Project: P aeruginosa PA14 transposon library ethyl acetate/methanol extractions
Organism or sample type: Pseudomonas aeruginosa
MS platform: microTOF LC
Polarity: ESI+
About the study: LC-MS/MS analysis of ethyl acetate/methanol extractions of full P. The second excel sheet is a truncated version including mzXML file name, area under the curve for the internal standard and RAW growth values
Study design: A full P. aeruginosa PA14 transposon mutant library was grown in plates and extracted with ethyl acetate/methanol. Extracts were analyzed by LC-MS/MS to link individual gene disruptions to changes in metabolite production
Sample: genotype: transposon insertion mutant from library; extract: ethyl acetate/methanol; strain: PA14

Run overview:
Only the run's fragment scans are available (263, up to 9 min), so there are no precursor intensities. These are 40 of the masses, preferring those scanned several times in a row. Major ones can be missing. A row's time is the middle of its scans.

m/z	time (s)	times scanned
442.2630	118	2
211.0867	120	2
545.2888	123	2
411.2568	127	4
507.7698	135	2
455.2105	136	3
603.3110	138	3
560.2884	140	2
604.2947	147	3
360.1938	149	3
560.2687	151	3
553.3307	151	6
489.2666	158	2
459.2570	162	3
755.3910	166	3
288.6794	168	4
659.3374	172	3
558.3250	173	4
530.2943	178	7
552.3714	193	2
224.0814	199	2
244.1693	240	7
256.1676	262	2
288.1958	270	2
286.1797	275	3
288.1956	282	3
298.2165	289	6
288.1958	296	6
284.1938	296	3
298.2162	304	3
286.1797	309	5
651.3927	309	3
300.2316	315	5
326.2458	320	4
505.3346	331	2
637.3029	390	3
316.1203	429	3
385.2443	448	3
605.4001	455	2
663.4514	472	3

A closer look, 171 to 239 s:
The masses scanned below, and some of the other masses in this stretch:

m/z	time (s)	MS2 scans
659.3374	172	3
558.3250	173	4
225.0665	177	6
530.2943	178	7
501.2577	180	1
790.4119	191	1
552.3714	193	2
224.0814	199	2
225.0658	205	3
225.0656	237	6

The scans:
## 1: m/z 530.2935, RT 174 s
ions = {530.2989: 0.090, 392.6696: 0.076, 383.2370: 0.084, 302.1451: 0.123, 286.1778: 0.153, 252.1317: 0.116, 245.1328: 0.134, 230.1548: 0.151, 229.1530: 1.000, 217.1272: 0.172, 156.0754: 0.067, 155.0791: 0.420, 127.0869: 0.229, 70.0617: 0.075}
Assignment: Tentatively CCC(C)C(NC(=O)C1CCCN1C(=O)CNC(=O)C1CCCN1C(=O)C(N)Cc1ccccc1)C(=O)O or a related isomer (C27H39N5O6, [M+H]+). A better scan would help confirm this.
Ranked candidates for C27H39N5O6 [M+H]+: CCC(C)C(NC(=O)C1CCCN1C(=O)CNC(=O)C1CCCN1C(=O)C(N)Cc1ccccc1)C(=O)O (29%) | CC(C)CC(NC(=O)C1CCCN1C(=O)CNC(=O)C1CCCN1C(=O)C(N)Cc1ccccc1)C(=O)O (in silico) (7%) | CCC(C)C(NC(=O)C1CCCN1C(=O)C(Cc1ccccc1)NC(=O)C1CCCN1C(=O)CN)C(=O)O (3%) | none of these (61%)

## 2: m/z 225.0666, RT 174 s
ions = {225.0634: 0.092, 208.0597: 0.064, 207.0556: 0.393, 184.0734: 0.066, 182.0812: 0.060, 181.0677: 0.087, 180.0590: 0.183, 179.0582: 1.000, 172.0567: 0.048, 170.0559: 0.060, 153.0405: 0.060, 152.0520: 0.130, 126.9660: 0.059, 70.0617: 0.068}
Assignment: Losses from the precursor: H2O to 207.0556, CH2O2 to 179.0582. Best structure, with high confidence: phenazine-1-carboxylic acid, O=C(O)c1cccc2nc3ccccc3nc12 (C13H8N2O2, [M+H]+). Class: Diazanaphthalenes. A better scan would help confirm this.
Ranked candidates for C13H8N2O2 [M+H]+: phenazine-1-carboxylic acid, O=C(O)c1cccc2nc3ccccc3nc12 (93%) | none of these (7%)

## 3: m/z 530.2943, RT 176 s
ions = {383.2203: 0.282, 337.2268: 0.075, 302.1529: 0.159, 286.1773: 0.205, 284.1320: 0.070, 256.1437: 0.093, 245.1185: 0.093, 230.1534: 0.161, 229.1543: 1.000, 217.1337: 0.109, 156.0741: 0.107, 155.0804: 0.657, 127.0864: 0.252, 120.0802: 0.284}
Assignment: Assigned product ions: 230.1534 C15H20NO+, 229.1543 C11H21N2O3+, 217.1337 C13H17N2O+, 155.0804 C7H11N2O2+, 127.0864 C6H11N2O+, 120.0802 C8H10N+. Ion C27H40N5O6+, likely [M+H]+ of C27H39N5O6; structure open. Class: Polypeptides.
Ranked candidates for C27H39N5O6 [M+H]+: CCC(C)C(NC(=O)C1CCCN1C(=O)CNC(=O)C1CCCN1C(=O)C(N)Cc1ccccc1)C(=O)O (38%) | CC(C)CC(NC(=O)C1CCCN1C(=O)CNC(=O)C1CCCN1C(=O)C(N)Cc1ccccc1)C(=O)O (in silico) (12%) | none of these (50%)

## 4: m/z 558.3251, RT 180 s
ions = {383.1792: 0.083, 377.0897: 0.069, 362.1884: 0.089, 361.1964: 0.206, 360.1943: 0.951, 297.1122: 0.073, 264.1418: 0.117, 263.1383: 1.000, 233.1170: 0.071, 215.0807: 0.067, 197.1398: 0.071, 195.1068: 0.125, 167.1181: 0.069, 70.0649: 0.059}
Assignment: Tentatively CC(C)C(N)C(=O)NC(C(=O)N1CCCC1C(=O)N1CCCC1C(=O)NC(Cc1ccccc1)C(=O)O)C(C)C or a related isomer (C29H43N5O6, [M+H]+). A better scan would help confirm this.

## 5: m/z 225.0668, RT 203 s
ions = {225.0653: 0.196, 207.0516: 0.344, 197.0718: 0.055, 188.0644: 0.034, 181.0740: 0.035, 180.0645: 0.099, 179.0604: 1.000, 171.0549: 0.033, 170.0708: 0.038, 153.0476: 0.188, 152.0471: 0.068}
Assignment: Losses from the precursor: CH2O2 to 179.0604. Likely phenazine-1-carboxylic acid, O=C(O)c1cccc2nc3ccccc3nc12 (C13H8N2O2, [M+H]+). A better scan would help confirm this.
Ranked candidates for C13H8N2O2 [M+H]+: phenazine-1-carboxylic acid, O=C(O)c1cccc2nc3ccccc3nc12 (71%) | none of these (29%)

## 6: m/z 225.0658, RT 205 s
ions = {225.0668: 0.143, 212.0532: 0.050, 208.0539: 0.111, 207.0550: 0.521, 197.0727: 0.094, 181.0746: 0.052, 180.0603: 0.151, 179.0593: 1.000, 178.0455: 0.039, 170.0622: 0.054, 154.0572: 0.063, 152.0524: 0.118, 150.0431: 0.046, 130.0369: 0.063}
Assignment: Losses from the precursor: H2O to 207.0550, CH2O2 to 179.0593. Likely phenazine-1-carboxylic acid, O=C(O)c1cccc2nc3ccccc3nc12 (C13H8N2O2, [M+H]+). Class: Diazanaphthalenes. A better scan would help confirm this.
Ranked candidates for C13H8N2O2 [M+H]+: phenazine-1-carboxylic acid, O=C(O)c1cccc2nc3ccccc3nc12 (90%) | none of these (10%)

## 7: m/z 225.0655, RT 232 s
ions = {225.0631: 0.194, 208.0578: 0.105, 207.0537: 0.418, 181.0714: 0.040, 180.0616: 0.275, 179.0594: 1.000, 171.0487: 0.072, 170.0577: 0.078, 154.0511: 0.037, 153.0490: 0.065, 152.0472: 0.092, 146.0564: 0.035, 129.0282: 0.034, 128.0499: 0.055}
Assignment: Losses from the precursor: H2O to 207.0537, CH2O2 to 179.0594. Likely phenazine-1-carboxylic acid, O=C(O)c1cccc2nc3ccccc3nc12 (C13H8N2O2, [M+H]+). A better scan would help confirm this.
Ranked candidates for C13H8N2O2 [M+H]+: phenazine-1-carboxylic acid, O=C(O)c1cccc2nc3ccccc3nc12 (71%) | none of these (29%)

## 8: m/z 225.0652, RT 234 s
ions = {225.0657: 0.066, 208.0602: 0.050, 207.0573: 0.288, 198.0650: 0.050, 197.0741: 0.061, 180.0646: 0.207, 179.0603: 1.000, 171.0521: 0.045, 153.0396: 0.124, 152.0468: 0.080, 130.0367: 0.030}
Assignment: Likely phenazine-1-carboxylic acid, O=C(O)c1cccc2nc3ccccc3nc12 (C13H8N2O2, [M+H]+). A better scan would help confirm this.
Ranked candidates for C13H8N2O2 [M+H]+: phenazine-1-carboxylic acid, O=C(O)c1cccc2nc3ccccc3nc12 (76%) | none of these (24%)

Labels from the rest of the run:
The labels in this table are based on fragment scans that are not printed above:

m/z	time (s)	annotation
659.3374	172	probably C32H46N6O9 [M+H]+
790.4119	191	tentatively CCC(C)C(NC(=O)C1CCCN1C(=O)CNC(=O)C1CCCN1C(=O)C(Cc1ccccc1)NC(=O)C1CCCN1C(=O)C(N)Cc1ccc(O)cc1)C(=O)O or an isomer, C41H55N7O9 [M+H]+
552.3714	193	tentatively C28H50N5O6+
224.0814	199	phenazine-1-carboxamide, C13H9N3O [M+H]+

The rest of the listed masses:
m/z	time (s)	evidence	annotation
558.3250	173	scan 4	tentatively CC(C)C(N)C(=O)NC(C(=O)N1CCCC1C(=O)N1CCCC1C(=O)NC(Cc1ccccc1)C(=O)O)C(C)C or an isomer, C29H43N5O6 [M+H]+
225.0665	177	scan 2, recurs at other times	likely phenazine-1-carboxylic acid, C13H8N2O2 [M+H]+ (perhaps background, or a peak's tail)
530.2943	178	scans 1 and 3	tentatively CCC(C)C(NC(=O)C1CCCN1C(=O)CNC(=O)C1CCCN1C(=O)C(N)Cc1ccccc1)C(=O)O or an isomer, C27H39N5O6 [M+H]+
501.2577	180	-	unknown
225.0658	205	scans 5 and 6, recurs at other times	likely phenazine-1-carboxylic acid, C13H8N2O2 [M+H]+ (perhaps background, or a peak's tail)
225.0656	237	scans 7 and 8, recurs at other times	likely phenazine-1-carboxylic acid, C13H8N2O2 [M+H]+ (perhaps background, or a peak's tail)